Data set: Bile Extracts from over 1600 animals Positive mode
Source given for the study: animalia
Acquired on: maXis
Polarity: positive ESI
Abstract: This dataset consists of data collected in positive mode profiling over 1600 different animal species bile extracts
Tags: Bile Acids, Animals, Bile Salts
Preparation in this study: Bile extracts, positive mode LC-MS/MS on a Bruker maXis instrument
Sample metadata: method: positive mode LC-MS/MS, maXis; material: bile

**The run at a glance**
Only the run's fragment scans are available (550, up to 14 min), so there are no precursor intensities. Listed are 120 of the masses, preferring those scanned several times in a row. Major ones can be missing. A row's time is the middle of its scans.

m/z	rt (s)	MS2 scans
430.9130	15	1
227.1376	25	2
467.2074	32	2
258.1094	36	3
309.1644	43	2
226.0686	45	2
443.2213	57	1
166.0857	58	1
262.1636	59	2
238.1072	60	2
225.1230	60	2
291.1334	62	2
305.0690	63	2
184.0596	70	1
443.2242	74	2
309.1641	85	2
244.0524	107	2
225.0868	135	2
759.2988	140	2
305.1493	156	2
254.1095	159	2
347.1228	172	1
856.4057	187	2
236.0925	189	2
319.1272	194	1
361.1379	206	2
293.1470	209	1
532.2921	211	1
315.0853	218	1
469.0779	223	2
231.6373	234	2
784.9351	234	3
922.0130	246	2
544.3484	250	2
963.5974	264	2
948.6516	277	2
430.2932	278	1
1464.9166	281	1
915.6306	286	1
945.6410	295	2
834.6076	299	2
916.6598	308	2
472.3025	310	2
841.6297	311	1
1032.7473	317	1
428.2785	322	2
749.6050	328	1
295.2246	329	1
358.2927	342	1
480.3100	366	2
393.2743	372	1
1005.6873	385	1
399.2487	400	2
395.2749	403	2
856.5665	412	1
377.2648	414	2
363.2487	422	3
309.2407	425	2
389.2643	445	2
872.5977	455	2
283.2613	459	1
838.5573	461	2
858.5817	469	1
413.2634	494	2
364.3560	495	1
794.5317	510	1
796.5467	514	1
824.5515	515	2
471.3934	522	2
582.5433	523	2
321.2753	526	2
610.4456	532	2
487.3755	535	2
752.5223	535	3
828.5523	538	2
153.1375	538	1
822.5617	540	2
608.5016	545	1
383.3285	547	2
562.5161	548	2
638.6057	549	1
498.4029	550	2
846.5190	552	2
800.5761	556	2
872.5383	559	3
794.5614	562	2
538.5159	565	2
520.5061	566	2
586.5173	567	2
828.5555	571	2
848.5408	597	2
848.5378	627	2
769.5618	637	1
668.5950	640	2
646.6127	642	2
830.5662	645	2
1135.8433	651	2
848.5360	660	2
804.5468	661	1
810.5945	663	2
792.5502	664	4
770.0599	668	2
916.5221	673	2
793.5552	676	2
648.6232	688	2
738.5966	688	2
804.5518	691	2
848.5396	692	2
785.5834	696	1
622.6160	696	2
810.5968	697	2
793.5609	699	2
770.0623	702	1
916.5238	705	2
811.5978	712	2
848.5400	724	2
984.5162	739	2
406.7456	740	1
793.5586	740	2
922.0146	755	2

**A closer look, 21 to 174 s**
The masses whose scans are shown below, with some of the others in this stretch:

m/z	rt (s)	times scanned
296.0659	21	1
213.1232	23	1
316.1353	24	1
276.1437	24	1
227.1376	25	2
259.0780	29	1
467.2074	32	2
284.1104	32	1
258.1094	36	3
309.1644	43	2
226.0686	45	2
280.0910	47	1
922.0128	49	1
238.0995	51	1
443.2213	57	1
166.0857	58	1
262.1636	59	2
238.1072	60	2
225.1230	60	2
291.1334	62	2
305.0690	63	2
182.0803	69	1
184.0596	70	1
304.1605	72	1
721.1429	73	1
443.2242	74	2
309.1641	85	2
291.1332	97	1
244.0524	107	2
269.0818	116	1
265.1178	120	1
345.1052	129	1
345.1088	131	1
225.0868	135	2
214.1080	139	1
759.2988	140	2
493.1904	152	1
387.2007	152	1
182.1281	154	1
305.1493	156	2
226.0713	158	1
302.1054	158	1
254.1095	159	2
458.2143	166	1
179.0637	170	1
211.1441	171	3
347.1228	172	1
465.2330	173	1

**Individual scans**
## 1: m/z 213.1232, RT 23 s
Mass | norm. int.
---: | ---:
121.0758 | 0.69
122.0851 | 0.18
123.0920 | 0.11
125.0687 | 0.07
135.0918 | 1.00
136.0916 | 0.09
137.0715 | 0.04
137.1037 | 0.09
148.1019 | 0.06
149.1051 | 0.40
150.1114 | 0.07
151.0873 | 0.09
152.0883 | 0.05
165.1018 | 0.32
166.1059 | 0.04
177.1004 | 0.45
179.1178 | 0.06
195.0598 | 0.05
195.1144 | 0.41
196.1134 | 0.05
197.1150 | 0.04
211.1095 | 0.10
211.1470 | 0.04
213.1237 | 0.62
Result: Ion C10H17N2O3+, likely [M+H]+ of C10H16N2O3; structure open.
Candidates for C10H16N2O3 [M+H]+, with the chance of each:
  0.12 CCc1nc(C(O)CO)cnc1CCO (in silico)
  0.03 CC(O)c1nc(CCO)cnc1CCO (in silico)
  0.85 something else
Annotated peaks:
  121.0758: C7H9N2+ (C3H8O3 lost)
  123.0920: C7H11N2+ (C3H6O3 lost)
  135.0918: C8H11N2+ (C2H6O3 lost)
  137.0715: C7H9N2O+ (C3H8O2 lost)
  165.1018: C9H13N2O+ (CH4O2 lost)
  213.1237: C10H17N2O3+ (precursor)

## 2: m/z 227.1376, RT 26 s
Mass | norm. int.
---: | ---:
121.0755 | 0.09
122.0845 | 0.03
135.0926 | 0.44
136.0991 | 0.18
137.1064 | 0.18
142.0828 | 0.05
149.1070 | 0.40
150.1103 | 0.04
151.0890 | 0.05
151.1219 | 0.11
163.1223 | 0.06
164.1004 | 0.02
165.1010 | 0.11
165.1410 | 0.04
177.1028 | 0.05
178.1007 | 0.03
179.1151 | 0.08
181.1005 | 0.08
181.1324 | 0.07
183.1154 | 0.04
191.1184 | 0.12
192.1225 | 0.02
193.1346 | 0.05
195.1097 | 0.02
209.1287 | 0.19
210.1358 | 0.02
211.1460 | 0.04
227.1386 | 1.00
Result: Composition C11H19N2O3+; not identified further.
Annotated peaks:
  121.0755: C7H9N2+
  136.0991: C8H12N2+•
  137.1064: C8H13N2+ (C3H6O3 lost)
  149.1070: C9H13N2+ (C2H6O3 lost)
  151.1219: C9H15N2+ (C2H4O3 lost)
  163.1223: C10H15N2+ (CH2O2 + H2O lost)
  165.1010: C9H13N2O+ (C2H6O2 lost)
  177.1028: C10H13N2O+
  181.1324: C10H17N2O+ (CH2O2 lost)
  191.1184: C11H15N2O+ (2 H2O lost)
  209.1287: C11H17N2O2+ (H2O lost)
  227.1386: C11H19N2O3+ (precursor)

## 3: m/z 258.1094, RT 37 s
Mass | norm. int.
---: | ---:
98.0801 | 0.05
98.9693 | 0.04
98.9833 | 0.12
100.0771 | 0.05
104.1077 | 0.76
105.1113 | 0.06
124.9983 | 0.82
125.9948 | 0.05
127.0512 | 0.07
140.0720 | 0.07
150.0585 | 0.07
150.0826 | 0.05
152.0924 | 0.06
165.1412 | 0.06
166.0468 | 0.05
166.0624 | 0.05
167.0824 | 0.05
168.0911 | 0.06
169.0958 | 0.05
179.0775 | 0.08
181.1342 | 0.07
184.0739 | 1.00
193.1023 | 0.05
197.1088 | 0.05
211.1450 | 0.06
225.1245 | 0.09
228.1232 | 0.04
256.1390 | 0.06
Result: Composition C8H21NO6P+; not identified further. This scan alone may not settle the call.

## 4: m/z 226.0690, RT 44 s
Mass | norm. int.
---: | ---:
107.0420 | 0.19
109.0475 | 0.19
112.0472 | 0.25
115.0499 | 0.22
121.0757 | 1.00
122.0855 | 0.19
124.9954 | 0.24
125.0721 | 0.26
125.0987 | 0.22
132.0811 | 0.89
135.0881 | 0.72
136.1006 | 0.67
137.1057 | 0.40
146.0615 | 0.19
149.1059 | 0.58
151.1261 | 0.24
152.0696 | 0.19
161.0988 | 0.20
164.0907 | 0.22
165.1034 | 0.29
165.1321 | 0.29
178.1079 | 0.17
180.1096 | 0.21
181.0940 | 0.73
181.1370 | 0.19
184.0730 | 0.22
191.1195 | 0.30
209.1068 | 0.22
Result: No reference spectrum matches. No formula scored well. Mass differences fit C2H2O3 to 152.0696. Small ions: 121.0757 C7H9N2+.

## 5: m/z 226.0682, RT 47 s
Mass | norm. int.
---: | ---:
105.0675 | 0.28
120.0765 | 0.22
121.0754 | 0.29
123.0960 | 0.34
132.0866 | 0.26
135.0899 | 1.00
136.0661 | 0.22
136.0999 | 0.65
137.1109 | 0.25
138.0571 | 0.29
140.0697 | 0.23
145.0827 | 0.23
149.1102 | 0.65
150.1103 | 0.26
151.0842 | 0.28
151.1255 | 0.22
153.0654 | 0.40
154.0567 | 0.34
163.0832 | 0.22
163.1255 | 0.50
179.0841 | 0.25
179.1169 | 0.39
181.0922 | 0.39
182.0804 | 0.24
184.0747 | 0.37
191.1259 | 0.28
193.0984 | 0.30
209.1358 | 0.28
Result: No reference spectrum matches. No formula scored well. Small ions: 121.0754 C7H9N2+.

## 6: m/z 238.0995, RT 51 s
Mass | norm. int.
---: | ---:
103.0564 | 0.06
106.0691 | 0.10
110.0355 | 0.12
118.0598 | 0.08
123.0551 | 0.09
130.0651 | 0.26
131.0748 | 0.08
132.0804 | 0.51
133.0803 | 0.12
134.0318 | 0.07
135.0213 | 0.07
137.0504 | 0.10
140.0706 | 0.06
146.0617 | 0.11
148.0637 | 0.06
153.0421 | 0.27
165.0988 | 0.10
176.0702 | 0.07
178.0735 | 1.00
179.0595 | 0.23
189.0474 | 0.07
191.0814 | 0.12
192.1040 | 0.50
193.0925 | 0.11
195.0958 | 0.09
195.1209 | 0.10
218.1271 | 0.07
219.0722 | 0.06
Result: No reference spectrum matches. No formula scored well. Small ions: 132.0804 C9H10N+, 130.0651 C9H8N+.

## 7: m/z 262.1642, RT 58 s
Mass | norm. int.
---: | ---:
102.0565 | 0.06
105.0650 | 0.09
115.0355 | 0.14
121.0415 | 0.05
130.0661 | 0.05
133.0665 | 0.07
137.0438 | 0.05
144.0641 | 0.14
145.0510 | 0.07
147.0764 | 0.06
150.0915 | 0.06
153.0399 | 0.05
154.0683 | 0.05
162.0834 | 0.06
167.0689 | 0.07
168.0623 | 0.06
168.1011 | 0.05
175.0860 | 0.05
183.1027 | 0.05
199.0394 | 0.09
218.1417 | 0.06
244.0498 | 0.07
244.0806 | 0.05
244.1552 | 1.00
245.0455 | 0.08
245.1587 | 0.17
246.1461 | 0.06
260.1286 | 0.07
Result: Composition C12H24NO5+; not identified further. This scan alone may not settle the call.

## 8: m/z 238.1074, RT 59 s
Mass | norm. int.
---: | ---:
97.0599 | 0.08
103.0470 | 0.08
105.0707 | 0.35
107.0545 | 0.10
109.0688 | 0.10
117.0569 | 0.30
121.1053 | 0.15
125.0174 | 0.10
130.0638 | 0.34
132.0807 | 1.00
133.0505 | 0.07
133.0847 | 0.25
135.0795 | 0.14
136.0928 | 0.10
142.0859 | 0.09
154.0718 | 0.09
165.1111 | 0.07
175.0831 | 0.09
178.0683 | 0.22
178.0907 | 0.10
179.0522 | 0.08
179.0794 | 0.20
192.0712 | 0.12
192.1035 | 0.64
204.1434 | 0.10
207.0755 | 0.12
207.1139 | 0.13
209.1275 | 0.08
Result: Ion C12H16NO4+, likely [M+H]+ of C12H15NO4; structure open.

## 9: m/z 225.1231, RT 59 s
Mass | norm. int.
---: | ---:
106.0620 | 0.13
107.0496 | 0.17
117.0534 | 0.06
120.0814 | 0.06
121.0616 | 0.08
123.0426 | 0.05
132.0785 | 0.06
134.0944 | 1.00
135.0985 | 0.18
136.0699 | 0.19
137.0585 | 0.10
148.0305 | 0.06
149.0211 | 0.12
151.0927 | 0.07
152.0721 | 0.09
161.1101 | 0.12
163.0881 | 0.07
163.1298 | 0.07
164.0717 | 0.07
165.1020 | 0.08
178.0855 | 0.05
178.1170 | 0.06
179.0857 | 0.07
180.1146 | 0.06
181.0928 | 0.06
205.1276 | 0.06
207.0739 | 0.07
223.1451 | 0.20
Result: Best ion formula, uncertain: C11H17N2O3+.
Annotated peaks:
  107.0496: C7H7O+
  117.0534: C5H9O3+
  120.0814: C8H10N+
  123.0426: C7H7O2+
  137.0585: C8H9O2+ (C3H8N2O lost)
  165.1020: C9H13N2O+ (C2H4O2 lost)
  178.0855: C10H12NO2+ (CH5NO lost)

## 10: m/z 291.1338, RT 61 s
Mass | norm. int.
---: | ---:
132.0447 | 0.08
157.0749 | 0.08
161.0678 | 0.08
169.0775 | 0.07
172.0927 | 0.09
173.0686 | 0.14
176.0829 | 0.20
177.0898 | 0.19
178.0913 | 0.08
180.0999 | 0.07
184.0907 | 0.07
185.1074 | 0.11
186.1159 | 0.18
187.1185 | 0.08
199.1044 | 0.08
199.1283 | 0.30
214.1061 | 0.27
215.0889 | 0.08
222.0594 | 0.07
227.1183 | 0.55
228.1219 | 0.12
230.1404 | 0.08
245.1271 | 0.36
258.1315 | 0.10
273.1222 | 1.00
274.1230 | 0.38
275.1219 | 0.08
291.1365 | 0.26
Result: Ion C15H19N2O4+, likely [M+H]+ of C15H18N2O4; structure open.
Annotated peaks:
  132.0447: C8H6NO+
  157.0749: C10H9N2+
  176.0829: C11H12O2+•
  177.0898: C11H13O2+
  185.1074: C12H13N2+
  214.1061: C10H16NO4+ (C5H3N lost)
  227.1183: C14H15N2O+ (CH2O2 + H2O lost)
  245.1271: C14H17N2O2+ (CH2O2 lost)
  273.1222: C15H17N2O3+ (H2O lost)

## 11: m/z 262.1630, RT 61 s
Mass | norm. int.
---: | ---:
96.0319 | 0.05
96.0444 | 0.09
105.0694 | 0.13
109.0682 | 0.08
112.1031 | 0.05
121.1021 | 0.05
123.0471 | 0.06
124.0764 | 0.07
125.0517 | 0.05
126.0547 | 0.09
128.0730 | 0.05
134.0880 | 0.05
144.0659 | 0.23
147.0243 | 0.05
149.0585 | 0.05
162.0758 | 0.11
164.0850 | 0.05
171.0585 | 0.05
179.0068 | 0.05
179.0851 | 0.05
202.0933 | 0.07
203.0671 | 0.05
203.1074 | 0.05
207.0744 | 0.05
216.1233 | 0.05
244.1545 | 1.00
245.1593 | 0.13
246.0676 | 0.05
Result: Composition C12H24NO5+; not identified further.
Annotated peaks:
  96.0444: C5H6NO+
  105.0694: C8H9+
  126.0547: C6H8NO2+
  144.0659: C6H10NO3+
  149.0585: C9H9O2+
  162.0758: C6H12NO4+
  216.1233: C10H18NO4+ (C2H6O lost)
  244.1545: C12H22NO4+ (H2O lost)

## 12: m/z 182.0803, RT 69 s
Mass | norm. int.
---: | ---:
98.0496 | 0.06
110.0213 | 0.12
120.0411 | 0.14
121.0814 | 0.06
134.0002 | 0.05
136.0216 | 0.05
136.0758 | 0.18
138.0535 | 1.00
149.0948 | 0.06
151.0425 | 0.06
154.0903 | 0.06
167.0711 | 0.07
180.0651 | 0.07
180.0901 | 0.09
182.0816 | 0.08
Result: Ion C9H12NO3+, likely [M+H]+ of C9H11NO3; structure open.
Annotated peaks:
  136.0758: C8H10NO+ (CH2O2 lost)
  138.0535: C7H8NO2+ (C2H4O lost)
  182.0816: C9H12NO3+ (precursor)

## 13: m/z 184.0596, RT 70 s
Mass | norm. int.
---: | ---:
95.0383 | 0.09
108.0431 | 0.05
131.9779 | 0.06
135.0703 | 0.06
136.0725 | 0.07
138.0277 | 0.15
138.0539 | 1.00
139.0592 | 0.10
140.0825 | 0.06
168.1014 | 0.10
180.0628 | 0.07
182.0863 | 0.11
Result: Ion C8H10NO4+, likely [M+H]+ of C8H9NO4; structure open.
Annotated peaks:
  108.0431: C6H6NO+ (C2H4O3 lost)
  138.0539: C7H8NO2+ (CH2O2 lost)

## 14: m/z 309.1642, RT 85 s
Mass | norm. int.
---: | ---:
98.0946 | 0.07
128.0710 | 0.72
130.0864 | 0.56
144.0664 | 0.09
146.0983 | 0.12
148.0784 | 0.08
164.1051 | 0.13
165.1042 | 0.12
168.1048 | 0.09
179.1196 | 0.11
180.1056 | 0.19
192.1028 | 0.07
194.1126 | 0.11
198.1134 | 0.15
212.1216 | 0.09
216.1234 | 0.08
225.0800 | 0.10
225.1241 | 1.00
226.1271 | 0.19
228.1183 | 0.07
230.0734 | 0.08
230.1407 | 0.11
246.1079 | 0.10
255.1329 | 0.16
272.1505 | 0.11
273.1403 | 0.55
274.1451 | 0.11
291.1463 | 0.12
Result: [M+H]+ of C12H24N2O7; best candidate, uncertain: fructosyl-lysine, NC(CCCCNCC(=O)C(O)C(O)C(O)CO)C(=O)O.
Candidates for C12H24N2O7 [M+H]+, with the chance of each:
  0.58 fructosyl-lysine, NC(CCCCNCC(=O)C(O)C(O)C(O)CO)C(=O)O
  0.42 something else
Annotated peaks:
  128.0710: C6H10NO2+
  130.0864: C6H12NO2+
  216.1234: C10H18NO4+ (C2H7NO3 lost)
  225.1241: C11H17N2O3+
  255.1329: C12H19N2O4+ (3 H2O lost)

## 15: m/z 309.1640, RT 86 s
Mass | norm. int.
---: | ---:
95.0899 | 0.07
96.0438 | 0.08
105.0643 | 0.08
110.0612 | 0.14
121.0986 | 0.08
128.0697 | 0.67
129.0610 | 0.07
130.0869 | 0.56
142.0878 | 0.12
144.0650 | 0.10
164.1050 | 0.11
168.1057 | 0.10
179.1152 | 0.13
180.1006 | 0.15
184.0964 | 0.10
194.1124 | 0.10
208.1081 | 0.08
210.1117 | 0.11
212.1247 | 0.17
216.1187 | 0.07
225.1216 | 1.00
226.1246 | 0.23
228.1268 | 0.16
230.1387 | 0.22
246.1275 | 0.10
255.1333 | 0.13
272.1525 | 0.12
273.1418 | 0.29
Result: [M+H]+ of C12H24N2O7; best candidate, uncertain: fructosyl-lysine, NC(CCCCNCC(=O)C(O)C(O)C(O)CO)C(=O)O. Class: Carboxylic acids and derivatives.
Candidates for C12H24N2O7 [M+H]+, with the chance of each:
  0.58 fructosyl-lysine, NC(CCCCNCC(=O)C(O)C(O)C(O)CO)C(=O)O
  0.42 something else
Annotated peaks:
  96.0438: C5H6NO+
  128.0697: C6H10NO2+
  144.0650: C6H10NO3+
  180.1006: C10H14NO2+
  184.0964: C9H14NO3+
  210.1117: C11H16NO3+
  225.1216: C11H17N2O3+
  230.1387: C11H20NO4+ (CH5NO3 lost)
  255.1333: C12H19N2O4+ (3 H2O lost)
  273.1418: C12H21N2O5+ (2 H2O lost)

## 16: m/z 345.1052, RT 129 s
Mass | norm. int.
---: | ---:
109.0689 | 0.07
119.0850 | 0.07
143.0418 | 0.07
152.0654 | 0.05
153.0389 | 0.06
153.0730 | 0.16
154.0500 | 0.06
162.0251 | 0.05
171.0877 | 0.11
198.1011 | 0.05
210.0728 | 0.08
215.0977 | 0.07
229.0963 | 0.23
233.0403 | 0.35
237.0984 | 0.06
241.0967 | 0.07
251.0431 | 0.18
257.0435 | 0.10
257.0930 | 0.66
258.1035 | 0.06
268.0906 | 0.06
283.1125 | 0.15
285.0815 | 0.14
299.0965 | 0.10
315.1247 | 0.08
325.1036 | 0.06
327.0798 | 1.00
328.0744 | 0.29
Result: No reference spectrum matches. No formula scored well. Small ions: 154.0500 C7H8NO3+, 119.0850 C9H11+.

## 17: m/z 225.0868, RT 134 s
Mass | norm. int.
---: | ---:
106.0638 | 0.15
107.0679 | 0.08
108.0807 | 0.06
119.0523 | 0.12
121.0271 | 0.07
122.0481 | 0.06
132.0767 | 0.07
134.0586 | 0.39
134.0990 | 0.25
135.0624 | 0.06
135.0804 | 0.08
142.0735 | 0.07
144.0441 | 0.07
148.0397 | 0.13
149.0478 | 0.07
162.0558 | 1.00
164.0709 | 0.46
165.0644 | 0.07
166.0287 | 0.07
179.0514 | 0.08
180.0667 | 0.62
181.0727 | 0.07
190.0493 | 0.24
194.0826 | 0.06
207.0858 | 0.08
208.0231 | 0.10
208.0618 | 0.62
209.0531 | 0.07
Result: Best ion formula, uncertain: C10H13N2O4+. This scan alone may not settle the call.

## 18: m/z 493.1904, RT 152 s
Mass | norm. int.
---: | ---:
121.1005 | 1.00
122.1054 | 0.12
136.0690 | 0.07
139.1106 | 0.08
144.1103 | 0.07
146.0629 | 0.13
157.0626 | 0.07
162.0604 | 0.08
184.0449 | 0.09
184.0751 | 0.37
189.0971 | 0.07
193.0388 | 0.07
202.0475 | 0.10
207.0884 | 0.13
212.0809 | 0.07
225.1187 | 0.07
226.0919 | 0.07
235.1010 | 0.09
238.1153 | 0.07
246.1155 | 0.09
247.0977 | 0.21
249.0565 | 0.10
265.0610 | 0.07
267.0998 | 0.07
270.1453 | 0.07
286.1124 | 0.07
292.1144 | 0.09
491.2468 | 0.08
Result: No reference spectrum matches. No formula scored well. Small ions: 121.1005 C9H13+.

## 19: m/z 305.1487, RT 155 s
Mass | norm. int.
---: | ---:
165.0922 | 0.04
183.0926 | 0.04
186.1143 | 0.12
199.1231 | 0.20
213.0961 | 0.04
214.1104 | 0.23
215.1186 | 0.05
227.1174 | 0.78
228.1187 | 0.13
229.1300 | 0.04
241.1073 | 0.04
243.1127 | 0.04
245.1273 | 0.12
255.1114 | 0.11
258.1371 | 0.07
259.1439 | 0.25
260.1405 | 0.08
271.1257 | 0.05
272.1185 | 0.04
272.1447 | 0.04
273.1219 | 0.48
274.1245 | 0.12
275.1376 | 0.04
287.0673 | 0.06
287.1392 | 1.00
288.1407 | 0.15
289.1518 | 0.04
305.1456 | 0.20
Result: Best ion formula, uncertain: C16H21N2O4+.
Annotated peaks:
  186.1143: C12H14N2+•
  199.1231: C13H15N2+
  214.1104: C13H14N2O+•
  215.1186: C13H15N2O+ (C3H6O3 lost)
  227.1174: C14H15N2O+ (C2H6O3 lost)
  243.1127: C14H15N2O2+ (C2H6O2 lost)
  245.1273: C14H17N2O2+ (C2H4O2 lost)
  255.1114: C15H15N2O2+
  259.1439: C15H19N2O2+ (CH2O2 lost)
  273.1219: C15H17N2O3+ (CH4O lost)
  275.1376: C15H19N2O3+ (CH2O lost)
  287.1392: C16H19N2O3+ (H2O lost)
  305.1456: C16H21N2O4+ (precursor)

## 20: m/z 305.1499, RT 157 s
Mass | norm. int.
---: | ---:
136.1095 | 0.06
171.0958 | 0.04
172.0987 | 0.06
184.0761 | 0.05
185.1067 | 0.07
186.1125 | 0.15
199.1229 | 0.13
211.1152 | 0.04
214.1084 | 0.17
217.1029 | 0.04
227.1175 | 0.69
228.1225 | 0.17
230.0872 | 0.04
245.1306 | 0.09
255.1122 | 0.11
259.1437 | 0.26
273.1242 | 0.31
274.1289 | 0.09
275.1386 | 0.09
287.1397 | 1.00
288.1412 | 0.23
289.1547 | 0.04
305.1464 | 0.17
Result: Best ion formula, uncertain: C16H21N2O4+.
Annotated peaks:
  185.1067: C12H13N2+
  186.1125: C9H16NO3+
  199.1229: C13H15N2+
  214.1084: C13H14N2O+•
  227.1175: C14H15N2O+ (C2H6O3 lost)
  255.1122: C15H15N2O2+
  259.1437: C15H19N2O2+ (CH2O2 lost)
  273.1242: C15H17N2O3+ (CH4O lost)
  275.1386: C15H19N2O3+ (CH2O lost)
  287.1397: C16H19N2O3+ (H2O lost)
  305.1464: C16H21N2O4+ (precursor)

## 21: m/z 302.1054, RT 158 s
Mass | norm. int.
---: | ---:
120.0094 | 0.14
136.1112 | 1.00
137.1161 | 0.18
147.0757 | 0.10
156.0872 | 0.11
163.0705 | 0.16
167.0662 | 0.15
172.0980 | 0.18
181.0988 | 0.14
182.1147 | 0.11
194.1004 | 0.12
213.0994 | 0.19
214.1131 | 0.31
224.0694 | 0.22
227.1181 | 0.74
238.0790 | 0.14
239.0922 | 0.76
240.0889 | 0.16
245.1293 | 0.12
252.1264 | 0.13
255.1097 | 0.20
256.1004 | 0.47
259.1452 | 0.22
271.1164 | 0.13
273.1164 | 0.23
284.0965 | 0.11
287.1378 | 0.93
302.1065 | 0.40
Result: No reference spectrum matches. No formula scored well. Mass differences fit H2O to 284.0965, CH2O2 to 256.1004. Small ions: 147.0757 C5H11N2O3+, 136.1112 C9H14N+.

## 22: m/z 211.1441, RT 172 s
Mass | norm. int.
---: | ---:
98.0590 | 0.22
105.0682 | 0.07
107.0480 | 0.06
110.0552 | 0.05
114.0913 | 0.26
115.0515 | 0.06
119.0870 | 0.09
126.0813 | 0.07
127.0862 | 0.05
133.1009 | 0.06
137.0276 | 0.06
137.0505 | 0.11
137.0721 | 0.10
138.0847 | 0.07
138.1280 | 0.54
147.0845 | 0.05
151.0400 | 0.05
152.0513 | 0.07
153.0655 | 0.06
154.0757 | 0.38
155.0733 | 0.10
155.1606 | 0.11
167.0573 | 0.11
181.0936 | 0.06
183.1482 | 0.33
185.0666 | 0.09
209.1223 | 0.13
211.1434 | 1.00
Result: Tentatively Cyclo(proline-leucine), CC(C)CC1NC(=O)C2CCCN2C1=O or a related isomer (C11H18N2O2, [M+H]+).

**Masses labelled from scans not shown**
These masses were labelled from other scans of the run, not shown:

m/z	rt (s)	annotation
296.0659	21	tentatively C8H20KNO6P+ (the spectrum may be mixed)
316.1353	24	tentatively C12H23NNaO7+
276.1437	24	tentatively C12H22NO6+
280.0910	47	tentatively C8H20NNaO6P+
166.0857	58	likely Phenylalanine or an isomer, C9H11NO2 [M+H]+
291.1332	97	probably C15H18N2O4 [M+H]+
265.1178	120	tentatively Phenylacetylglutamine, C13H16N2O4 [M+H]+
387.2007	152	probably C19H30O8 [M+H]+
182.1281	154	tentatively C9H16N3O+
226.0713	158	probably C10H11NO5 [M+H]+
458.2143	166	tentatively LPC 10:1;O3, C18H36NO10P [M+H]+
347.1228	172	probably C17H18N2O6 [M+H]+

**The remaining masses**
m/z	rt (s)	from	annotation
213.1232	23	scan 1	probably C10H16N2O3 [M+H]+
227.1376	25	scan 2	C11H19N2O3+
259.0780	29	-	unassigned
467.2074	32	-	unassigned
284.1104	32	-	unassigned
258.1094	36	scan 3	probably C8H21NO6P+
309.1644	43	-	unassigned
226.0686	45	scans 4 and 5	unassigned
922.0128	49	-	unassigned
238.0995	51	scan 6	unassigned
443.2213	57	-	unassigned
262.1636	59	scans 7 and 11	probably C12H24NO5+
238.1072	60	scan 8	probably C12H15NO4 [M+H]+
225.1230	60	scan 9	tentatively C11H17N2O3+
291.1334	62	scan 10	probably C15H18N2O4 [M+H]+
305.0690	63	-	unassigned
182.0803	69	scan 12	probably C9H11NO3 [M+H]+
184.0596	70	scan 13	probably C8H9NO4 [M+H]+
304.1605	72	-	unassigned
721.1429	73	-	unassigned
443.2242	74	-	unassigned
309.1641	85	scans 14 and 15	tentatively fructosyl-lysine, C12H24N2O7 [M+H]+
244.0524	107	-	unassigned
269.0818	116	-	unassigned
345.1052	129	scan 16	unassigned
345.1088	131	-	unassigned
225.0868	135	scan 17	tentatively C10H13N2O4+
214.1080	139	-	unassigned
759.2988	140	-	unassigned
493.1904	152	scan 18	unassigned
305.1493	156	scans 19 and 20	tentatively C16H21N2O4+
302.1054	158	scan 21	unassigned
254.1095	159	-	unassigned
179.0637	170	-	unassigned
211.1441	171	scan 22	tentatively Cyclo(proline-leucine) or an isomer, C11H18N2O2 [M+H]+
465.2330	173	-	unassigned